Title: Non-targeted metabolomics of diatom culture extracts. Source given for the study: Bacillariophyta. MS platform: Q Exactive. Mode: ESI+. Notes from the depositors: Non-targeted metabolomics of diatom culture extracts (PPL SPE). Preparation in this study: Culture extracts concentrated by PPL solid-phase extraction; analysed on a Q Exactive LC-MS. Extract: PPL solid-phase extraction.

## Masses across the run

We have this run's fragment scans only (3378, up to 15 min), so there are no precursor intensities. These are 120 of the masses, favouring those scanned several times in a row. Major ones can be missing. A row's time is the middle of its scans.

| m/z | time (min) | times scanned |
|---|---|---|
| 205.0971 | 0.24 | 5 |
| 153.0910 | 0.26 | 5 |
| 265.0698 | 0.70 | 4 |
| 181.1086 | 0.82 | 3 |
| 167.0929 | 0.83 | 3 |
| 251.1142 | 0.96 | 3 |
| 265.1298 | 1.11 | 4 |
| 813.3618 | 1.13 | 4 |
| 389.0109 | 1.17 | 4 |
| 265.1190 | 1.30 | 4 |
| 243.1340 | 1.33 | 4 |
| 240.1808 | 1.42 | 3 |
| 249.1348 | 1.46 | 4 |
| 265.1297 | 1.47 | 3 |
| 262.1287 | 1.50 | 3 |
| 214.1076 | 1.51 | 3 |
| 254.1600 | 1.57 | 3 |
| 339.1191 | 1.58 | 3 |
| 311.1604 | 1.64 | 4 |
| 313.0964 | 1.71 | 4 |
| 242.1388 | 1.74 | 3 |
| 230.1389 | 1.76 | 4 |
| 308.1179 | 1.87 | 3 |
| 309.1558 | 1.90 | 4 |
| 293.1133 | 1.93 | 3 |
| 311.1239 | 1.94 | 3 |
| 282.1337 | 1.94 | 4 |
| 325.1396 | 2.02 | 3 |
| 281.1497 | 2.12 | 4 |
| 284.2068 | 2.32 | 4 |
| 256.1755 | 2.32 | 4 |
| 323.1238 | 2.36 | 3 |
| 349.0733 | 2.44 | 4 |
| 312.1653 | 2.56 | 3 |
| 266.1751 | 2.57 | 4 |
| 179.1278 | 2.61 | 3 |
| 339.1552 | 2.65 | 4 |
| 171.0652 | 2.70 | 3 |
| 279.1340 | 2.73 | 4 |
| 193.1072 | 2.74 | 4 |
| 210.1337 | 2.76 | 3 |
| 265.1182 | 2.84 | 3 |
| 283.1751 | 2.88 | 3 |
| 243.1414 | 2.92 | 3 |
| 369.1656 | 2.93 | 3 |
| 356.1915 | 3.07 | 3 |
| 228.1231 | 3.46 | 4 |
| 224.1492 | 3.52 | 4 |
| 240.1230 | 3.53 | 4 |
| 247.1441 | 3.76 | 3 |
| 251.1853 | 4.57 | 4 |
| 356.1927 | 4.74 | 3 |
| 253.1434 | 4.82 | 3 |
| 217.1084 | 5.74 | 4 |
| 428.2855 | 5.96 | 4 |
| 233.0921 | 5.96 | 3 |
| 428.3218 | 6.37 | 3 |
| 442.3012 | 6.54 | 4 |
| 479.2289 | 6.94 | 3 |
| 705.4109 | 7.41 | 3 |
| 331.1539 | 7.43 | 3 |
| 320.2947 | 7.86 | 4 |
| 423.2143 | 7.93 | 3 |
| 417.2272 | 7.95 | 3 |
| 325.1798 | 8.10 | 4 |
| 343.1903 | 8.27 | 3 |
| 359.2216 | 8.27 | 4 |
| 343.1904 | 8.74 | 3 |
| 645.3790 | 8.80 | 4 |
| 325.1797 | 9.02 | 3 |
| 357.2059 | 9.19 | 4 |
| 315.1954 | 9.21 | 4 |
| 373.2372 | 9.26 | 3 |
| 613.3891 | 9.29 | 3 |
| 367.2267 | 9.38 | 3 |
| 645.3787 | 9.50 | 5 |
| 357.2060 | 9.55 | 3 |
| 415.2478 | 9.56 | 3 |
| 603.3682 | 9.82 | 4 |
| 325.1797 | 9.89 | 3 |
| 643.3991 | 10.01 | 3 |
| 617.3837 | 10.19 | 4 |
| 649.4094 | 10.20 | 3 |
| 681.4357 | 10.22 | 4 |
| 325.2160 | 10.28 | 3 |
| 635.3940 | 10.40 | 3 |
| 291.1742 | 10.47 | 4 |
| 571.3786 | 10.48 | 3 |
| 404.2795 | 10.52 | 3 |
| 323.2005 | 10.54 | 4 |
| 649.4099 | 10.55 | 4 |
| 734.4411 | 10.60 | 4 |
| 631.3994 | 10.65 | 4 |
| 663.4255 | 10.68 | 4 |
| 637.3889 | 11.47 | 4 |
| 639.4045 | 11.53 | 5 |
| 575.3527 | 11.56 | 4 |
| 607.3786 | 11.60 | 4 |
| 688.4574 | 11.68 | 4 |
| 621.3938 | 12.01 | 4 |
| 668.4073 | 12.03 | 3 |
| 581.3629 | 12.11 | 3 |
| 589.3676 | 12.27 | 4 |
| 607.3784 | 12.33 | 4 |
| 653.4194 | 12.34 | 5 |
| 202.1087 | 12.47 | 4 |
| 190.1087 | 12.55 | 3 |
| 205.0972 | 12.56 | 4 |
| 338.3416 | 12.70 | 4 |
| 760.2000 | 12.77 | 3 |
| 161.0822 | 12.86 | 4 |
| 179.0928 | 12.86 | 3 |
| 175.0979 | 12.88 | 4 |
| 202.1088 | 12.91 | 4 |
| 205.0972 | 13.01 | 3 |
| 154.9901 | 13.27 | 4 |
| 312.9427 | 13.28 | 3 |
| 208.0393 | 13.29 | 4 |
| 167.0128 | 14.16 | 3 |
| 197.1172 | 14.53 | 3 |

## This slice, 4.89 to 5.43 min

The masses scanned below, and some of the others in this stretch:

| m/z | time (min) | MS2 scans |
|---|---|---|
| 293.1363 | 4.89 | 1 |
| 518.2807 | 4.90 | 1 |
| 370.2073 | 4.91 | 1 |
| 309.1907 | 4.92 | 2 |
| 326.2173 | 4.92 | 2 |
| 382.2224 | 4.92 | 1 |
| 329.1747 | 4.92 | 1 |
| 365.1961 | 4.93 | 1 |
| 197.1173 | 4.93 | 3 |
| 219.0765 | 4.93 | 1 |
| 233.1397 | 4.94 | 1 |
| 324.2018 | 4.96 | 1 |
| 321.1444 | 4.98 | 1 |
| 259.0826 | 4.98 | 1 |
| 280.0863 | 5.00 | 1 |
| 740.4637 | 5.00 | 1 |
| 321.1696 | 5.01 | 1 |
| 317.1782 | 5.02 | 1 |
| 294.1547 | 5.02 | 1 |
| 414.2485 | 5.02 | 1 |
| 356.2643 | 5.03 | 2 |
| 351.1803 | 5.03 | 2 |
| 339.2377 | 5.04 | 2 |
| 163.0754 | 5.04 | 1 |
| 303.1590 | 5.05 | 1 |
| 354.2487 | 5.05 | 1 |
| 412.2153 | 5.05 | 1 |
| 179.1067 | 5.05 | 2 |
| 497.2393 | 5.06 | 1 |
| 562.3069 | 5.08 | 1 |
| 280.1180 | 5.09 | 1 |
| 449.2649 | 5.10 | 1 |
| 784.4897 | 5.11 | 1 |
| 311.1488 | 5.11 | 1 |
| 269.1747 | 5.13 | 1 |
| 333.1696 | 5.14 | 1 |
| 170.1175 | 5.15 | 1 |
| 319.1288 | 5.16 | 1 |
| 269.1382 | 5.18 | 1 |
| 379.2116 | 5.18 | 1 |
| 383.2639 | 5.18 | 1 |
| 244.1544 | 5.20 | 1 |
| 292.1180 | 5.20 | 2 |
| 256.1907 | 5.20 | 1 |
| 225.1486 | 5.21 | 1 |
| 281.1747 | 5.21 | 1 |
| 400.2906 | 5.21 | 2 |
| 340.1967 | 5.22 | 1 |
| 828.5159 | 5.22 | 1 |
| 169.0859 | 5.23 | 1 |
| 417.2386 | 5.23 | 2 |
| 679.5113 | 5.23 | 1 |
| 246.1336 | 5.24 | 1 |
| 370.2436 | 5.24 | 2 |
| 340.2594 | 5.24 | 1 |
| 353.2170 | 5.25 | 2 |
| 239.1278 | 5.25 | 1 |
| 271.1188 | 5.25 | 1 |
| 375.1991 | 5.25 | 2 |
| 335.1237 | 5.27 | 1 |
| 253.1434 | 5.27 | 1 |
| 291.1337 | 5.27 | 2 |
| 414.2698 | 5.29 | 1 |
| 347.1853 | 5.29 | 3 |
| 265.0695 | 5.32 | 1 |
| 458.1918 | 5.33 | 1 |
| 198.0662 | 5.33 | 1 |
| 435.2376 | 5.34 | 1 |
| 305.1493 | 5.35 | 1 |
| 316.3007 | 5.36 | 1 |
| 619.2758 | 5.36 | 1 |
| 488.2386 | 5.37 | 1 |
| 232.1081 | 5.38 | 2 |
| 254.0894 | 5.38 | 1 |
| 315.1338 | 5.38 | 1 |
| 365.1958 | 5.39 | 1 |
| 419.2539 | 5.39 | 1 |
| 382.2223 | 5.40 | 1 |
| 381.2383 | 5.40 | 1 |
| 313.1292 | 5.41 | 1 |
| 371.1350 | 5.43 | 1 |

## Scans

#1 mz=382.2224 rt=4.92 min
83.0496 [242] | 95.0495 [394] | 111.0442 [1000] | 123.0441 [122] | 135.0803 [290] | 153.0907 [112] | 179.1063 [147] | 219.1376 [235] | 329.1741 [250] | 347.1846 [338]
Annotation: Ion C20H32NO6+, likely [M+NH4]+ of C20H28O6; structure open. Estimated probability 0.99.
Fragment ions:
- 83.0496 C5H7O+
- 95.0495 C6H7O+
- 111.0442 C6H7O2+
- 123.0441 C7H7O2+
- 153.0907 C9H13O2+
- 179.1063 C11H15O2+
- 219.1376 C14H19O2+
- 329.1741 C20H25O4+ (2 H2O + NH3 lost)
- 347.1846 C20H27O5+ (H2O + NH3 lost)

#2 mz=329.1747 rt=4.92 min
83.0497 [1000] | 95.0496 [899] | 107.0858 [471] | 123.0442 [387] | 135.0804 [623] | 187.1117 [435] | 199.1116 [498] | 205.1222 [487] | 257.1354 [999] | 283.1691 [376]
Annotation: Appears at about the same time as scan 1, and together they fit one molecule, C20H28O6, as [M+NH4]+ there and [M+H-2H2O]+ here. So this ion is probably C20H25O4+.
Fragment ions:
- 83.0497 C5H7O+
- 95.0496 C6H7O+
- 107.0858 C8H11+
- 123.0442 C7H7O2+
- 187.1117 C13H15O+
- 199.1116 C14H15O+
- 205.1222 C13H17O2+
- 283.1691 C19H23O2+ (CH2O2 lost)

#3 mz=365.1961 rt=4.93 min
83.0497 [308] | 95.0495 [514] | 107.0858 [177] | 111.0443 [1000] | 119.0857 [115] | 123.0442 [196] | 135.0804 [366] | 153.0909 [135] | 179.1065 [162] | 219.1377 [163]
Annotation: Comes out with scan 1, and the two masses fit one molecule, C20H28O6, as [M+NH4]+ there and [M+H]+ here. The ion is then C20H29O6+.
Fragment ions:
- 83.0497 C5H7O+
- 95.0495 C6H7O+
- 107.0858 C8H11+
- 111.0443 C6H7O2+
- 119.0857 C9H11+
- 123.0442 C7H7O2+
- 153.0909 C9H13O2+
- 179.1065 C11H15O2+
- 219.1377 C14H19O2+

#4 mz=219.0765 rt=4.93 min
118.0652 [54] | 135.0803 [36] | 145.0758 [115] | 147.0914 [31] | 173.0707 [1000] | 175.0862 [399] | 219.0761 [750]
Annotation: Ion C11H11N2O3+, likely [M+H]+ of C11H10N2O3; structure open. Estimated probability 0.88.
Fragment ions:
- 118.0652 C8H8N+
- 145.0758 C9H9N2+ (C2H2O3 lost)
- 173.0707 C10H9N2O+ (CH2O2 lost)
- 175.0862 C10H11N2O+ (CO2 lost)
- 219.0761 C11H11N2O3+ precursor

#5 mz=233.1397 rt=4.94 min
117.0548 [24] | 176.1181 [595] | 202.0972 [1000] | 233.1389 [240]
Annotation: Composition C12H17N4O+; not identified further. Estimated probability 0.97. Class: Benzimidazoles.
Fragment ions:
- 176.1181 C10H14N3+ (C2H3NO lost)
- 202.0972 C11H12N3O+ (CH5N lost)
- 233.1389 C12H17N4O+ precursor

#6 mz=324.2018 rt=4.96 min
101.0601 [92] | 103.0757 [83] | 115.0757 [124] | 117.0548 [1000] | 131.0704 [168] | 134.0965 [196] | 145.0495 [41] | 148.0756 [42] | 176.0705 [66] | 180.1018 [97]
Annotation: Composition C14H30NO7+; not identified further. Estimated probability 0.93.
Fragment ions:
- 101.0601 C5H9O2+
- 103.0757 C5H11O2+
- 115.0757 C6H11O2+
- 117.0548 C5H9O3+
- 131.0704 C6H11O3+
- 145.0495 C6H9O4+
- 176.0705 C10H10NO2+

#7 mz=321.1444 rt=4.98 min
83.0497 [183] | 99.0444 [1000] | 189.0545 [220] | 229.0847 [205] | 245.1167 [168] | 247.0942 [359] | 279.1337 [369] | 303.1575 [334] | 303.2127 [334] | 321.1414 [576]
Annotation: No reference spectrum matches. No confident formula. Mass differences fit C2H2O to 279.1337. Small ions: 99.0444 C5H7O2+, 83.0497 C5H7O+.

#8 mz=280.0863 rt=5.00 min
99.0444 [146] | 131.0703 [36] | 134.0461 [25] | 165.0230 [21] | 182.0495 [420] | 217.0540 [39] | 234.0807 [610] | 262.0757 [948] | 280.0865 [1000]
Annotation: Ion C11H14N5O2S+, likely [M+H]+ of C11H13N5O2S; structure open. Estimated probability 0.99. Class: Imidazopyrimidines.
Fragment ions:
- 99.0444 C5H7O2+
- 182.0495 C6H8N5S+ (C5H6O2 lost)
- 217.0540 C10H9N4S+ (CH5NO2 lost)
- 234.0807 C10H12N5S+ (CH2O2 lost)
- 262.0757 C11H12N5OS+ (H2O lost)
- 280.0865 C11H14N5O2S+ precursor
Possible structures for C11H13N5O2S [M+H]+ (probability):
- CSc1nc(NCC=C(C)C(=O)O)c2[nH]cnc2n1 (in silico), p=0.22
- none of these, p=0.78

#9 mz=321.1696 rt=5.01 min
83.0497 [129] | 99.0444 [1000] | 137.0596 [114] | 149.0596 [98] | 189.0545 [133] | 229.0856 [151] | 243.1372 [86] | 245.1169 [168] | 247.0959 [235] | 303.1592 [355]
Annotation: Ion C18H25O5+, likely [M+H]+ of C18H24O5; structure open. Estimated probability 0.85.
Fragment ions:
- 83.0497 C5H7O+
- 99.0444 C5H7O2+
- 137.0596 C8H9O2+
- 149.0596 C9H9O2+
- 189.0545 C11H9O3+
- 245.1169 C15H17O3+ (C3H8O2 lost)
- 247.0959 C14H15O4+ (C4H10O lost)
- 303.1592 C18H23O4+ (H2O lost)

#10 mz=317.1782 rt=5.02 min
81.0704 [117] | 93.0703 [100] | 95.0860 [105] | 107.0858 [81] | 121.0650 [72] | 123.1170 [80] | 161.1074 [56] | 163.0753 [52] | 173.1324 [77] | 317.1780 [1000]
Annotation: Formula C16H28O4S ([M+H]+), rings plus double bonds: 3. No structure assigned.
Fragment ions:
- 81.0704 C6H9+
- 93.0703 C7H9+
- 95.0860 C7H11+
- 107.0858 C8H11+
- 121.0650 C8H9O+
- 123.1170 C9H15+
- 163.0753 C10H11O2+
- 173.1324 C13H17+
- 317.1780 C16H29O4S+ precursor

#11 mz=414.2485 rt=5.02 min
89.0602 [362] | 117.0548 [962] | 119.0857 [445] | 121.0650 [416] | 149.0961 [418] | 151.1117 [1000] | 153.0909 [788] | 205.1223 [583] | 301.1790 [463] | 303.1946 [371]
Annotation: Ion C21H36NO7+, likely [M+NH4]+ of C21H32O7; structure open. Estimated probability 0.98.
Fragment ions:
- 89.0602 C4H9O2+
- 117.0548 C5H9O3+
- 119.0857 C9H11+
- 121.0650 C8H9O+
- 151.1117 C10H15O+
- 153.0909 C9H13O2+
- 205.1223 C13H17O2+

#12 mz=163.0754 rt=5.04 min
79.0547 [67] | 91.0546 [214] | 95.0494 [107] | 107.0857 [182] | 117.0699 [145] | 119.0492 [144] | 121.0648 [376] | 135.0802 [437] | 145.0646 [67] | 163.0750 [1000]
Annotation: Composition C10H11O2+; not identified further. Estimated probability 1.00.
Fragment ions:
- 79.0547 C6H7+ (C4H4O2 lost)
- 91.0546 C7H7+ (C3H4O2 lost)
- 95.0494 C6H7O+ (C4H4O lost)
- 107.0857 C8H11+ (C2O2 lost)
- 117.0699 C9H9+ (CH2O2 lost)
- 119.0492 C8H7O+ (C2H4O lost)
- 121.0648 C8H9O+ (C2H2O lost)
- 145.0646 C10H9O+ (H2O lost)
- 163.0750 C10H11O2+ precursor

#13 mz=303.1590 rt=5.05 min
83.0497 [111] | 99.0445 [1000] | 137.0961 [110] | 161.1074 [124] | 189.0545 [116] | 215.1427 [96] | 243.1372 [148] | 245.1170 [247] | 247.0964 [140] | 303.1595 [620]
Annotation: Appears at about the same time as scan 9, and the two masses fit one molecule, C18H24O5, as [M+H]+ there and [M+H-H2O]+ here. That would make the ion C18H23O4+.
Fragment ions:
- 83.0497 C5H7O+
- 99.0445 C5H7O2+
- 137.0961 C9H13O+
- 189.0545 C11H9O3+
- 215.1427 C15H19O+ (C3H4O3 lost)
- 243.1372 C16H19O2+ (C2H4O2 lost)
- 245.1170 C15H17O3+ (C3H6O lost)
- 247.0964 C14H15O4+ (C4H8 lost)
- 303.1595 C18H23O4+ precursor

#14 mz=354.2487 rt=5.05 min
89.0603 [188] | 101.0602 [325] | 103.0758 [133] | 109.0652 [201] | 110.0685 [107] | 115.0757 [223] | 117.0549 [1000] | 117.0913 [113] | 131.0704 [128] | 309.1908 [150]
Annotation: Ion formula probably C16H36NO7+. Estimated probability 0.81.
Fragment ions:
- 89.0603 C4H9O2+
- 101.0602 C5H9O2+
- 103.0758 C5H11O2+
- 109.0652 C7H9O+
- 115.0757 C6H11O2+
- 117.0549 C5H9O3+
- 117.0913 C6H13O2+
- 131.0704 C6H11O3+
- 309.1908 C14H29O7+ (C2H7N lost)

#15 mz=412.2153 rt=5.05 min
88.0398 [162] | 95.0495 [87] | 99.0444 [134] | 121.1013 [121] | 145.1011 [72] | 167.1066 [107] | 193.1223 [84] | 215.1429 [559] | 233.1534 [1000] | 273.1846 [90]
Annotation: Ion C21H34NO5S+, likely [M+H]+ of C21H33NO5S; structure open. Estimated probability 0.86.
Fragment ions:
- 88.0398 C3H6NO2+
- 95.0495 C6H7O+
- 99.0444 C5H7O2+
- 167.1066 C10H15O2+
- 193.1223 C12H17O2+
- 215.1429 C15H19O+
- 233.1534 C15H21O2+
- 273.1846 C18H25O2+

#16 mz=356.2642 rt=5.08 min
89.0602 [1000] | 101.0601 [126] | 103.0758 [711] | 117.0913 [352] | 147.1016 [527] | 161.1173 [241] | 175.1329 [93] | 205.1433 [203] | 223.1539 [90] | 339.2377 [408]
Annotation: Ion C16H38NO7+, likely [M+NH4]+ of C16H34O7; structure open. Estimated probability 0.98. Class: Organooxygen compounds.
Fragment ions:
- 89.0602 C4H9O2+
- 101.0601 C5H9O2+
- 103.0758 C5H11O2+
- 117.0913 C6H13O2+
- 147.1016 C7H15O3+
- 161.1173 C8H17O3+
- 175.1329 C9H19O3+
- 223.1539 C10H23O5+
- 339.2377 C16H35O7+ (NH3 lost)
Possible structures for C16H34O7 [M+NH4]+ (probability):
- OCCCOCCCOCCCOCCCOCCOCCO (in silico), p=0.07
- CC(O)COC(C)COC(C)COC(C)COCCOCCO, p=0.04
- none of these, p=0.89

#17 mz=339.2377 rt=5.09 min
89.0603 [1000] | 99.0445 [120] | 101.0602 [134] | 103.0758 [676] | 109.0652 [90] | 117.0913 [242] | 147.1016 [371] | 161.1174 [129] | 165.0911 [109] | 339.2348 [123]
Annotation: Appears at about the same time as scan 16, and the two masses fit one molecule, C16H34O7, as [M+NH4]+ there and [M+H]+ here. The ion is then C16H35O7+.
Fragment ions:
- 89.0603 C4H9O2+
- 99.0445 C5H7O2+
- 101.0602 C5H9O2+
- 103.0758 C5H11O2+
- 109.0652 C7H9O+
- 117.0913 C6H13O2+
- 147.1016 C7H15O3+
- 161.1174 C8H17O3+
- 165.0911 C10H13O2+
- 339.2348 C16H35O7+ precursor

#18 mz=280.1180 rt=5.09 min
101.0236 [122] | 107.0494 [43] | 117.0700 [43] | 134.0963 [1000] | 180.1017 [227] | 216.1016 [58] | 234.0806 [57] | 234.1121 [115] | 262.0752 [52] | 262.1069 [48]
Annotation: Ion C14H18NO5+, likely [M+H]+ of C14H17NO5; structure open. Estimated probability 1.00. Class: Carboxylic acids and derivatives.
Fragment ions:
- 101.0236 C4H5O3+
- 107.0494 C7H7O+
- 117.0700 C9H9+
- 134.0963 C9H12N+
- 180.1017 C10H14NO2+
- 216.1016 C13H14NO2+ (CH2O2 + H2O lost)
- 234.1121 C13H16NO3+ (CH2O2 lost)
- 262.1069 C14H16NO4+ (H2O lost)

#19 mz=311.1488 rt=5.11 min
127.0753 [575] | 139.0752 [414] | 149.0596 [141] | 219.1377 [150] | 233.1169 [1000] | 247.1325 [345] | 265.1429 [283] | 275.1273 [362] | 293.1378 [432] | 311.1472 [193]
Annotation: Ion C16H23O6+, likely [M+H]+ of C16H22O6; structure open. Estimated probability 0.93.
Fragment ions:
- 127.0753 C7H11O2+
- 139.0752 C8H11O2+
- 149.0596 C9H9O2+
- 219.1377 C14H19O2+ (C2H4O4 lost)
- 233.1169 C14H17O3+ (C2H6O3 lost)
- 247.1325 C15H19O3+ (CH2O2 + H2O lost)
- 265.1429 C15H21O4+ (CH2O2 lost)
- 275.1273 C16H19O4+ (2 H2O lost)
- 293.1378 C16H21O5+ (H2O lost)
- 311.1472 C16H23O6+ precursor

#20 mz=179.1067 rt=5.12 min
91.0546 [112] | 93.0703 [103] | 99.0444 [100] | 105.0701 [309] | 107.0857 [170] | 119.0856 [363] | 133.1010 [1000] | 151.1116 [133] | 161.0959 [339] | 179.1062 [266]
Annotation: Composition C11H15O2+; not identified further. May be an in-source fragment. Estimated probability 1.00.
Fragment ions:
- 91.0546 C7H7+ (C4H8O2 lost)
- 93.0703 C7H9+ (C4H6O2 lost)
- 99.0444 C5H7O2+ (C6H8 lost)
- 105.0701 C8H9+ (C3H6O2 lost)
- 107.0857 C8H11+ (C3H4O2 lost)
- 119.0856 C9H11+ (C2H4O2 lost)
- 151.1116 C10H15O+ (CO lost)
- 161.0959 C11H13O+ (H2O lost)
- 179.1062 C11H15O2+ precursor

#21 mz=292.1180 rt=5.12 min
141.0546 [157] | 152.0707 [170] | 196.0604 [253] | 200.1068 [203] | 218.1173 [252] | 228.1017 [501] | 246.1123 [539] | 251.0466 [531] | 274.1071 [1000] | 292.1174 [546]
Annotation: Ion C15H18NO5+, likely [M+H]+ of C15H17NO5; structure open. Estimated probability 0.85.
Fragment ions:
- 141.0546 C7H9O3+
- 152.0707 C8H10NO2+
- 196.0604 C9H10NO4+ (C6H8O lost)
- 200.1068 C13H14NO+ (C2H4O4 lost)
- 218.1173 C13H16NO2+ (C2H2O3 lost)
- 228.1017 C14H14NO2+ (CH2O2 + H2O lost)
- 246.1123 C14H16NO3+ (CH2O2 lost)
- 274.1071 C15H16NO4+ (H2O lost)
- 292.1174 C15H18NO5+ precursor

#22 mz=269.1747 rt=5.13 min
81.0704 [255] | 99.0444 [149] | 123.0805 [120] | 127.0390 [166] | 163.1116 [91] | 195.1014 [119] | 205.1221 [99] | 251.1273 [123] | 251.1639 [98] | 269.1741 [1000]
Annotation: Composition C15H25O4+; not identified further. Estimated probability 0.99.
Fragment ions:
- 81.0704 C6H9+
- 99.0444 C5H7O2+
- 127.0390 C6H7O3+
- 163.1116 C11H15O+
- 195.1014 C11H15O3+ (C4H10O lost)
- 205.1221 C13H17O2+
- 251.1639 C15H23O3+ (H2O lost)
- 269.1741 C15H25O4+ precursor

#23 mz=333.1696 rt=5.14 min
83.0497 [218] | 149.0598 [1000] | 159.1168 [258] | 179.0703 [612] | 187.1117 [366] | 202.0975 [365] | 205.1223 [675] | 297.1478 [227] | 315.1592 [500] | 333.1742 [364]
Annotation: Composition C19H25O5+; not identified further. Estimated probability 1.00.
Fragment ions:
- 83.0497 C5H7O+
- 149.0598 C9H9O2+
- 159.1168 C12H15+
- 179.0703 C10H11O3+
- 187.1117 C13H15O+
- 205.1223 C13H17O2+
- 315.1592 C19H23O4+ (H2O lost)

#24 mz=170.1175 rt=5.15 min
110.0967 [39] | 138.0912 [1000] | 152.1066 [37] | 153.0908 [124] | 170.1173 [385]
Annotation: Composition C9H16NO2+; not identified further. Estimated probability 1.00.
Fragment ions:
- 138.0912 C8H12NO+ (CH4O lost)
- 153.0908 C9H13O2+ (NH3 lost)
- 170.1173 C9H16NO2+ precursor

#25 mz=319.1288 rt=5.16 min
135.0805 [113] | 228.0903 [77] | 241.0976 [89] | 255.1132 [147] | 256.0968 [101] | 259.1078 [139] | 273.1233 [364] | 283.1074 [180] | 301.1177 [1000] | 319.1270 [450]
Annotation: Ion C16H19N2O5+, likely [M+H]+ of C16H18N2O5; structure open. Estimated probability 0.86.
Fragment ions:
- 241.0976 C14H13N2O2+ (C2H6O3 lost)
- 255.1132 C15H15N2O2+ (CH2O2 + H2O lost)
- 256.0968 C15H14NO3+ (CH5NO2 lost)
- 259.1078 C14H15N2O3+ (C2H4O2 lost)
- 273.1233 C15H17N2O3+ (CH2O2 lost)
- 283.1074 C16H15N2O3+ (2 H2O lost)
- 301.1177 C16H17N2O4+ (H2O lost)
- 319.1270 C16H19N2O5+ precursor

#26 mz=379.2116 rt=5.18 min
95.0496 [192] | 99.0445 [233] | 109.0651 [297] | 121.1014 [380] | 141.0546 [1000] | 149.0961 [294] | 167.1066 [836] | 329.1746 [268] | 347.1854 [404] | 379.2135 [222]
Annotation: Composition C21H31O6+; not identified further. Estimated probability 0.99.
Fragment ions:
- 95.0496 C6H7O+
- 99.0445 C5H7O2+
- 109.0651 C7H9O+
- 141.0546 C7H9O3+
- 167.1066 C10H15O2+
- 329.1746 C20H25O4+
- 347.1854 C20H27O5+ (CH4O lost)
- 379.2135 C21H31O6+ precursor

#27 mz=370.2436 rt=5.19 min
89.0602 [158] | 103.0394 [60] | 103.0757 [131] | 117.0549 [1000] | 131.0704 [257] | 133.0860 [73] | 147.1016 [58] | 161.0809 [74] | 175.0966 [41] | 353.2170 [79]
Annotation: Ion C16H36NO8+, likely [M+NH4]+ of C16H32O8; structure open. Estimated probability 0.97. Class: Carboxylic acids and derivatives.
Fragment ions:
- 89.0602 C4H9O2+
- 103.0394 C4H7O3+
- 103.0757 C5H11O2+
- 117.0549 C5H9O3+
- 131.0704 C6H11O3+
- 147.1016 C7H15O3+
- 161.0809 C7H13O4+
- 175.0966 C8H15O4+
- 353.2170 C16H33O8+ (NH3 lost)

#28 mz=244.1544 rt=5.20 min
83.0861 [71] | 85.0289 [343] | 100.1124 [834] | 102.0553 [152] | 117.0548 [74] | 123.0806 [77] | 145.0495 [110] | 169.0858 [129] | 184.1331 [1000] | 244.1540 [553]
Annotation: Composition C12H22NO4+; not identified further. Estimated probability 1.00.
Fragment ions:
- 83.0861 C6H11+
- 85.0289 C4H5O2+
- 100.1124 C6H14N+
- 102.0553 C4H8NO2+
- 117.0548 C5H9O3+
- 145.0495 C6H9O4+ (C6H13N lost)
- 169.0858 C9H13O3+ (C3H9NO lost)
- 184.1331 C10H18NO2+ (C2H4O2 lost)
- 244.1540 C12H22NO4+ precursor

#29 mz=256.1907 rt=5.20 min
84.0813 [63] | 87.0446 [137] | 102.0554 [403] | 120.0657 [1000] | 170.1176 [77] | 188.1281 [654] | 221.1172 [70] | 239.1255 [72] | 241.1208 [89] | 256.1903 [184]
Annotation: Composition C14H26NO3+; not identified further. Estimated probability 0.99.
Fragment ions:
- 84.0813 C5H10N+
- 87.0446 C4H7O2+
- 102.0554 C4H8NO2+
- 120.0657 C4H10NO3+
- 170.1176 C9H16NO2+ (C5H10O lost)
- 188.1281 C9H18NO3+ (C5H8 lost)
- 256.1903 C14H26NO3+ precursor

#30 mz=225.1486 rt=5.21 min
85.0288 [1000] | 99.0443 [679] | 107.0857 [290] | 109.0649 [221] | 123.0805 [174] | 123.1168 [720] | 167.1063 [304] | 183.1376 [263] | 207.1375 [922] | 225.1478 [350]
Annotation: Composition C13H21O3+; not identified further. Estimated probability 1.00.
Fragment ions:
- 85.0288 C4H5O2+
- 99.0443 C5H7O2+
- 107.0857 C8H11+
- 109.0649 C7H9O+
- 123.1168 C9H15+
- 167.1063 C10H15O2+ (C3H6O lost)
- 183.1376 C11H19O2+ (C2H2O lost)
- 207.1375 C13H19O2+ (H2O lost)
- 225.1478 C13H21O3+ precursor

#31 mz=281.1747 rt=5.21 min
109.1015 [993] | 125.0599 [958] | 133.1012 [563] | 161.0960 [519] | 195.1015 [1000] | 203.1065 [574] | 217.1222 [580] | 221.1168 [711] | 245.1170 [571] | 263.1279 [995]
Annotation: Composition C16H25O4+; not identified further. Estimated probability 1.00.
Fragment ions:
- 109.1015 C8H13+
- 125.0599 C7H9O2+
- 161.0960 C11H13O+
- 195.1015 C11H15O3+ (C5H10O lost)
- 203.1065 C13H15O2+
- 217.1222 C14H17O2+
- 221.1168 C13H17O3+ (C3H8O lost)

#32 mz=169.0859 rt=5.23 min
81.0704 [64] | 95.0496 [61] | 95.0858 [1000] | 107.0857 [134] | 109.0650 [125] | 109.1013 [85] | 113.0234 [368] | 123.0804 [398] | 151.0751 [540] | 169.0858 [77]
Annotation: Composition C9H13O3+; not identified further. Estimated probability 1.00.
Fragment ions:
- 81.0704 C6H9+ (C3H4O3 lost)
- 95.0496 C6H7O+ (C3H6O2 lost)
- 95.0858 C7H11+ (C2H2O3 lost)
- 107.0857 C8H11+ (CH2O3 lost)
- 109.0650 C7H9O+ (C2H4O2 lost)
- 113.0234 C5H5O3+ (C4H8 lost)
- 151.0751 C9H11O2+ (H2O lost)
- 169.0858 C9H13O3+ precursor

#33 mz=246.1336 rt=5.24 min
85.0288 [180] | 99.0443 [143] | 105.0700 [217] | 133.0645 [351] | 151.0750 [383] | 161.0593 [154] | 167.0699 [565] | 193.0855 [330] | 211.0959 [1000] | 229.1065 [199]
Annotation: Ion C11H20NO5+, likely [M+NH4]+ of C11H16O5; structure open. Estimated probability 0.99.
Fragment ions:
- 85.0288 C4H5O2+
- 99.0443 C5H7O2+
- 105.0700 C8H9+
- 133.0645 C9H9O+
- 151.0750 C9H11O2+
- 161.0593 C10H9O2+
- 167.0699 C9H11O3+
- 193.0855 C11H13O3+ (2 H2O + NH3 lost)
- 211.0959 C11H15O4+ (H2O + NH3 lost)
- 229.1065 C11H17O5+ (NH3 lost)

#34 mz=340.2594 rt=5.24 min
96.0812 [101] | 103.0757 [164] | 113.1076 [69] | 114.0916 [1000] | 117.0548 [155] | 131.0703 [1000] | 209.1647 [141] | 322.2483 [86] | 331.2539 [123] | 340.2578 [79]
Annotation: Tentatively O=C1CCCCCNC(=O)CCCCCNC(=O)CCCCCN1 or a related isomer (C18H33N3O3, [M+H]+). Estimated probability 0.51.
Fragment ions:
- 96.0812 C6H10N+
- 103.0757 C5H11O2+
- 113.1076 C6H13N2+
- 114.0916 C6H12NO+
- 117.0548 C5H9O3+
- 131.0703 C6H11O3+
- 209.1647 C12H21N2O+
- 322.2483 C18H32N3O2+ (H2O lost)
- 340.2578 C18H34N3O3+ precursor
Possible structures for C18H33N3O3 [M+H]+ (probability):
- O=C1CCCCCNC(=O)CCCCCNC(=O)CCCCCN1, p=0.23
- none of these, p=0.77

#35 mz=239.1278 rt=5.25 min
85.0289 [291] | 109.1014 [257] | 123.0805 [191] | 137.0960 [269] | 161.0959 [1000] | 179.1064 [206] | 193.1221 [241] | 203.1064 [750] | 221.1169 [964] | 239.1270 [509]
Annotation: Ion C13H19O4+, likely [M+H]+ of C13H18O4; structure open. Estimated probability 0.92.
Fragment ions:
- 85.0289 C4H5O2+
- 109.1014 C8H13+
- 137.0960 C9H13O+
- 161.0959 C11H13O+ (C2H6O3 lost)
- 179.1064 C11H15O2+ (C2H4O2 lost)
- 193.1221 C12H17O2+ (CH2O2 lost)
- 203.1064 C13H15O2+ (2 H2O lost)
- 221.1169 C13H17O3+ (H2O lost)
- 239.1270 C13H19O4+ precursor

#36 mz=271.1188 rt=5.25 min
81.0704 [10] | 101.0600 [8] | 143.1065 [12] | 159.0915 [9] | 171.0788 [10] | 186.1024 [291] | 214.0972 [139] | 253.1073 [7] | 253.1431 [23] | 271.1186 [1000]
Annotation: Ion C14H15N4O2+, likely [M+H]+ of C14H14N4O2; structure open. Estimated probability 0.98.
Fragment ions:
- 186.1024 C11H12N3+ (C3H3NO2 lost)
- 214.0972 C12H12N3O+ (C2H3NO lost)
- 271.1186 C14H15N4O2+ precursor
Possible structures for C14H14N4O2 [M+H]+ (probability):
- 3,7,8,10-tetramethylbenzo[g]pteridine-2,4-dione, Cc1cc2nc3c(=O)n(C)c(=O)nc-3n(C)c2cc1C, p=0.24
- 1,3,7,8-tetramethylbenzo[g]pteridine-2,4-dione, Cc1cc2nc3c(=O)n(C)c(=O)n(C)c3nc2cc1C, p=0.04
- none of these, p=0.72

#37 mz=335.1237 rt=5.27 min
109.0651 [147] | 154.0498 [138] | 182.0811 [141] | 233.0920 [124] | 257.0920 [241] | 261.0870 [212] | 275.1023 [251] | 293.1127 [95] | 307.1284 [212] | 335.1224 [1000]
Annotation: Composition C16H19N2O6+; not identified further. Estimated probability 0.98.
Fragment ions:
- 109.0651 C7H9O+
- 154.0498 C7H8NO3+
- 182.0811 C9H12NO3+
- 233.0920 C12H13N2O3+
- 257.0920 C14H13N2O3+ (C2H6O3 lost)
- 261.0870 C13H13N2O4+ (C3H6O2 lost)
- 275.1023 C14H15N2O4+ (C2H4O2 lost)
- 293.1127 C14H17N2O5+ (C2H2O lost)
- 307.1284 C15H19N2O5+ (CO lost)
- 335.1224 C16H19N2O6+ precursor

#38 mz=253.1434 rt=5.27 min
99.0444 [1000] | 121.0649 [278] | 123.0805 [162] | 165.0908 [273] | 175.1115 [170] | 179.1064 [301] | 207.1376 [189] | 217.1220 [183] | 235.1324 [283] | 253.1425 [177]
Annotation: Ion C14H21O4+, likely [M+H]+ of C14H20O4; structure open. Estimated probability 0.72.
Fragment ions:
- 99.0444 C5H7O2+
- 121.0649 C8H9O+
- 165.0908 C10H13O2+ (C4H8O2 lost)
- 175.1115 C12H15O+ (C2H6O3 lost)
- 179.1064 C11H15O2+ (C3H6O2 lost)
- 207.1376 C13H19O2+ (CH2O2 lost)
- 217.1220 C14H17O2+ (2 H2O lost)
- 235.1324 C14H19O3+ (H2O lost)
- 253.1425 C14H21O4+ precursor

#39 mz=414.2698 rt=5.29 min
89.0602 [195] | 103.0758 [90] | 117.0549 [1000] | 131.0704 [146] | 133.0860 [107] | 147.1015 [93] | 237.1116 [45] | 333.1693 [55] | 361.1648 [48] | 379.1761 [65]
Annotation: Ion C18H40NO9+, likely [M+NH4]+ of C18H36O9; structure open. Estimated probability 0.92.
Fragment ions:
- 89.0602 C4H9O2+
- 103.0758 C5H11O2+
- 117.0549 C5H9O3+
- 131.0704 C6H11O3+
- 147.1015 C7H15O3+
Possible structures for C18H36O9 [M+NH4]+ (probability):
- COC(=O)COCCOCCOCCOCCOCCOCCOC(C)C, p=0.19
- CCOCCOCCOCCOCCOCCOCCOCCC(=O)OC, p=0.08
- none of these, p=0.73

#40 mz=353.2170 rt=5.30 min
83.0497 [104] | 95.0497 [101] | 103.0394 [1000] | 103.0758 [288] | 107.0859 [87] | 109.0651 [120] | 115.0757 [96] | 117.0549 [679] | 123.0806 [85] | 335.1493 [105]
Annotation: Appears at about the same time as scan 27, and the two masses fit one molecule, C16H32O8, as [M+NH4]+ there and [M+H]+ here. The ion is then C16H33O8+.
Fragment ions:
- 83.0497 C5H7O+
- 95.0497 C6H7O+
- 103.0394 C4H7O3+
- 103.0758 C5H11O2+
- 107.0859 C8H11+
- 109.0651 C7H9O+
- 115.0757 C6H11O2+
- 117.0549 C5H9O3+

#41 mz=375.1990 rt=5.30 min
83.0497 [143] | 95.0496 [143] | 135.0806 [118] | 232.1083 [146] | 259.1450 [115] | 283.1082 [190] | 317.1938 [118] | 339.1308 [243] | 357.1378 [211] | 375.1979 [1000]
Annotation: Appears at about the same time as scan 27, and together they fit one molecule, C16H32O8, as [M+NH4]+ there and [M+Na]+ here. That would make the ion C16H32NaO8+.
Fragment ions:
- 83.0497 C5H7O+
- 95.0496 C6H7O+
- 317.1938 C14H30NaO6+ (C2H2O2 lost)
- 375.1979 C16H32NaO8+ precursor

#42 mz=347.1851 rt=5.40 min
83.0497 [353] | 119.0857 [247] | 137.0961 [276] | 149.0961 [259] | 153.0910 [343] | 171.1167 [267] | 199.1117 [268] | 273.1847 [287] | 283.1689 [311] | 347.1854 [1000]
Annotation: Composition C20H27O5+; not identified further. Estimated probability 0.99.
Fragment ions:
- 83.0497 C5H7O+
- 119.0857 C9H11+
- 137.0961 C9H13O+
- 153.0910 C9H13O2+
- 171.1167 C13H15+
- 199.1117 C14H15O+
- 273.1847 C18H25O2+ (C2H2O3 lost)
- 283.1689 C19H23O2+ (CH2O2 + H2O lost)
- 347.1854 C20H27O5+ precursor

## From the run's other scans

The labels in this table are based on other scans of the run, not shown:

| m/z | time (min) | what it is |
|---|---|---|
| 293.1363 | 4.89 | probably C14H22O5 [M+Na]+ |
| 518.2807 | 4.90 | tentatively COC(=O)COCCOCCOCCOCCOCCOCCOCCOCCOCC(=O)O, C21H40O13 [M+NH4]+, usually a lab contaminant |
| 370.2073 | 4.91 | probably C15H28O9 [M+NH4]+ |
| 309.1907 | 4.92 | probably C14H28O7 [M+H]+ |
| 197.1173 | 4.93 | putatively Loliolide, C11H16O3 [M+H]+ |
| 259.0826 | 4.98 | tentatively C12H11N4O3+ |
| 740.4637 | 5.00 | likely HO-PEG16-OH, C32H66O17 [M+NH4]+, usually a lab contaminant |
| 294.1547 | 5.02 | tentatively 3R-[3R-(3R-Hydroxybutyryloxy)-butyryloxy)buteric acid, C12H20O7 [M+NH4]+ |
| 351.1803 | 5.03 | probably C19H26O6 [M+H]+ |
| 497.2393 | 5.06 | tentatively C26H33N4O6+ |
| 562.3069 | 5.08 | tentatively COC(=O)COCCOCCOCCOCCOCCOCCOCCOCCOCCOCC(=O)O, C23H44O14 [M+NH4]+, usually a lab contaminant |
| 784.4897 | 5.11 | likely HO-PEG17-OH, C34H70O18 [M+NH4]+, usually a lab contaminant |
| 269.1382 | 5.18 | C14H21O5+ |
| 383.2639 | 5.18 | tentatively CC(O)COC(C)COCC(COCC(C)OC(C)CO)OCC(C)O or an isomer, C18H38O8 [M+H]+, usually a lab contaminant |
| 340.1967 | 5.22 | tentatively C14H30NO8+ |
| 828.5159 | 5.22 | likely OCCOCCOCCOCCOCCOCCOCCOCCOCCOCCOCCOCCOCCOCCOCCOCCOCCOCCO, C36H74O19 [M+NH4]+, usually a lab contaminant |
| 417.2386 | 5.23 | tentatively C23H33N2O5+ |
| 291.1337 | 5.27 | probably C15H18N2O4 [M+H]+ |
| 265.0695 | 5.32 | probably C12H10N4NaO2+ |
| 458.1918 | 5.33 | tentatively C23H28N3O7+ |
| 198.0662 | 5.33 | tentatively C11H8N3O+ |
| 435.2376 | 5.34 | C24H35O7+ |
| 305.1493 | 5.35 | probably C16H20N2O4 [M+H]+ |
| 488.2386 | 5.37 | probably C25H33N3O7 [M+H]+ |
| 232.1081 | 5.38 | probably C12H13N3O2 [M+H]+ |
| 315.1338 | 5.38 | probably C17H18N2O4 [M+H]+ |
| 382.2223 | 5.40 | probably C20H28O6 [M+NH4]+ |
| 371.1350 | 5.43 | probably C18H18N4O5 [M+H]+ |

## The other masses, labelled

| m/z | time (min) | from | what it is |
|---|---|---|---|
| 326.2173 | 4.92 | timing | probably [M+NH4]+ of the molecule that gives 309.1907 (C14H28O7) |
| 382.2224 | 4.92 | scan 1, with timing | probably [M+NH4]+ of the molecule that gives 365.1961 (C20H28O6) |
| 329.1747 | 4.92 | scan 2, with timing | probably [M+H-2H2O]+ of the molecule that gives 365.1961 (C20H28O6) |
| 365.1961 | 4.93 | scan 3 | probably C20H28O6 [M+H]+ |
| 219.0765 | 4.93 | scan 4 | probably C11H10N2O3 [M+H]+ |
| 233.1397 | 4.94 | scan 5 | C12H17N4O+ |
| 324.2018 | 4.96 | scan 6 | C14H30NO7+ |
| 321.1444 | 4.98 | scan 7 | not assigned |
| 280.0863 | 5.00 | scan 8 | probably C11H13N5O2S [M+H]+ |
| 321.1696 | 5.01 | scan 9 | probably C18H24O5 [M+H]+ |
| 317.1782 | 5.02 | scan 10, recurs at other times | probably C16H28O4S [M+H]+ (perhaps background, or a peak's tail) |
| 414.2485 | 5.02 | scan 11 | probably C21H32O7 [M+NH4]+ |
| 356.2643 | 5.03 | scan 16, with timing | probably [M+NH4]+ of the molecule that gives 339.2377 (C16H34O7) |
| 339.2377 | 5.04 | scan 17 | probably C16H34O7 [M+H]+ |
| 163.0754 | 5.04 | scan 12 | C10H11O2+ |
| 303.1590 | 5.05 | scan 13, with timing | probably [M+H-H2O]+ of the molecule that gives 321.1696 (C18H24O5) |
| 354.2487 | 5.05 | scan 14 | tentatively C16H36NO7+ |
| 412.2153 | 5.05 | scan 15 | probably C21H33NO5S [M+H]+ |
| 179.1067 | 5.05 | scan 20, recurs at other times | C11H15O2+ (perhaps background, or a peak's tail) |
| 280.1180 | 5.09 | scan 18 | probably C14H17NO5 [M+H]+ |
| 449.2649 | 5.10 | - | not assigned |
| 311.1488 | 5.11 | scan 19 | probably C16H22O6 [M+H]+ |
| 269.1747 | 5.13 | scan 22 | C15H25O4+ |
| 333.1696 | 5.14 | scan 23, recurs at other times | C19H25O5+ (perhaps background, or a peak's tail) |
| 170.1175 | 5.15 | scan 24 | C9H16NO2+ |
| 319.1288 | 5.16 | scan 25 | probably C16H18N2O5 [M+H]+ |
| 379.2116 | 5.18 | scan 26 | C21H31O6+ |
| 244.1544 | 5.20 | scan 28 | C12H22NO4+ |
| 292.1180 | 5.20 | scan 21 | probably C15H17NO5 [M+H]+ |
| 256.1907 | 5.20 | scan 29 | C14H26NO3+ |
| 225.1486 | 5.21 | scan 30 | C13H21O3+ |
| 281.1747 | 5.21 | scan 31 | C16H25O4+ |
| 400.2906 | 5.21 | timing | probably [M+NH4]+ of the molecule that gives 383.2639 (tentatively CC(O)COC(C)COCC(COCC(C)OC(C)CO)OCC(C)O or an isomer), usually a lab contaminant |
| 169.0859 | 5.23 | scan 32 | C9H13O3+ |
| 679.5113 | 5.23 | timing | probably [2M+H]+ of the molecule that gives 340.2594 (tentatively O=C1CCCCCNC(=O)CCCCCNC(=O)CCCCCN1 or an isomer), usually a lab contaminant |
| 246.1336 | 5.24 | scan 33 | probably C11H16O5 [M+NH4]+ |
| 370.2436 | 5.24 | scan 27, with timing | probably [M+NH4]+ of the molecule that gives 353.2170 (C16H32O8) |
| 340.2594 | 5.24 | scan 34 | tentatively O=C1CCCCCNC(=O)CCCCCNC(=O)CCCCCN1 or an isomer, C18H33N3O3 [M+H]+, usually a lab contaminant |
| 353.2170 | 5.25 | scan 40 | probably C16H32O8 [M+H]+ |
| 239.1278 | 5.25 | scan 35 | probably C13H18O4 [M+H]+ |
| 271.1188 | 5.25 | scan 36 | probably C14H14N4O2 [M+H]+ |
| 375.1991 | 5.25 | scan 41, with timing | probably [M+Na]+ of the molecule that gives 353.2170 (C16H32O8) |
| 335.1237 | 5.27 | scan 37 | C16H19N2O6+ |
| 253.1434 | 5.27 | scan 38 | probably C14H20O4 [M+H]+ |
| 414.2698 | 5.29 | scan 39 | probably C18H36O9 [M+NH4]+ |
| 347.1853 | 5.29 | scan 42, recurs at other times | C20H27O5+ (perhaps background, or a peak's tail) |
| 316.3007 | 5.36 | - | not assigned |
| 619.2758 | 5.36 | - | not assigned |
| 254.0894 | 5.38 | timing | probably [M+Na]+ of the molecule that gives 232.1081 (C12H13N3O2) |
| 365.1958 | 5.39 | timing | probably [M+H]+ of the molecule that gives 382.2223 (C20H28O6) |
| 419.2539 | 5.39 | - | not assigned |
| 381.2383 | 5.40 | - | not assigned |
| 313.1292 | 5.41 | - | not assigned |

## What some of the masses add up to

- At 4.92 min, 2 masses probably come from one molecule, C14H28O7: 309.1907 [M+H]+ and 326.2173 [M+NH4]+.
- At 4.93 min, 3 masses probably come from one molecule, C20H28O6: 365.1961 [M+H]+, 382.2224 [M+NH4]+ and 329.1747 [M+H-2H2O]+.
- At 5.01 min, 2 masses probably come from one molecule, C18H24O5: 321.1696 [M+H]+ and 303.1590 [M+H-H2O]+.
- At 5.04 min, 2 masses probably come from one molecule, C16H34O7: 339.2377 [M+H]+ and 356.2643 [M+NH4]+.
- At 5.18 min, 2 masses probably come from one molecule, tentatively CC(O)COC(C)COCC(COCC(C)OC(C)CO)OCC(C)O or an isomer (C18H38O8), usually a lab contaminant: 383.2639 [M+H]+ and 400.2906 [M+NH4]+.
- At 5.24 min, 2 masses probably come from one molecule, tentatively O=C1CCCCCNC(=O)CCCCCNC(=O)CCCCCN1 or an isomer (C18H33N3O3), usually a lab contaminant: 340.2594 [M+H]+ and 679.5113 [2M+H]+.
- At 5.25 min, 3 masses probably come from one molecule, C16H32O8: 353.2170 [M+H]+, 375.1991 [M+Na]+ and 370.2436 [M+NH4]+.
- At 5.38 min, 2 masses probably come from one molecule, C12H13N3O2: 232.1081 [M+H]+ and 254.0894 [M+Na]+.
- At 5.40 min, 2 masses probably come from one molecule, C20H28O6: 382.2223 [M+NH4]+ and 365.1958 [M+H]+.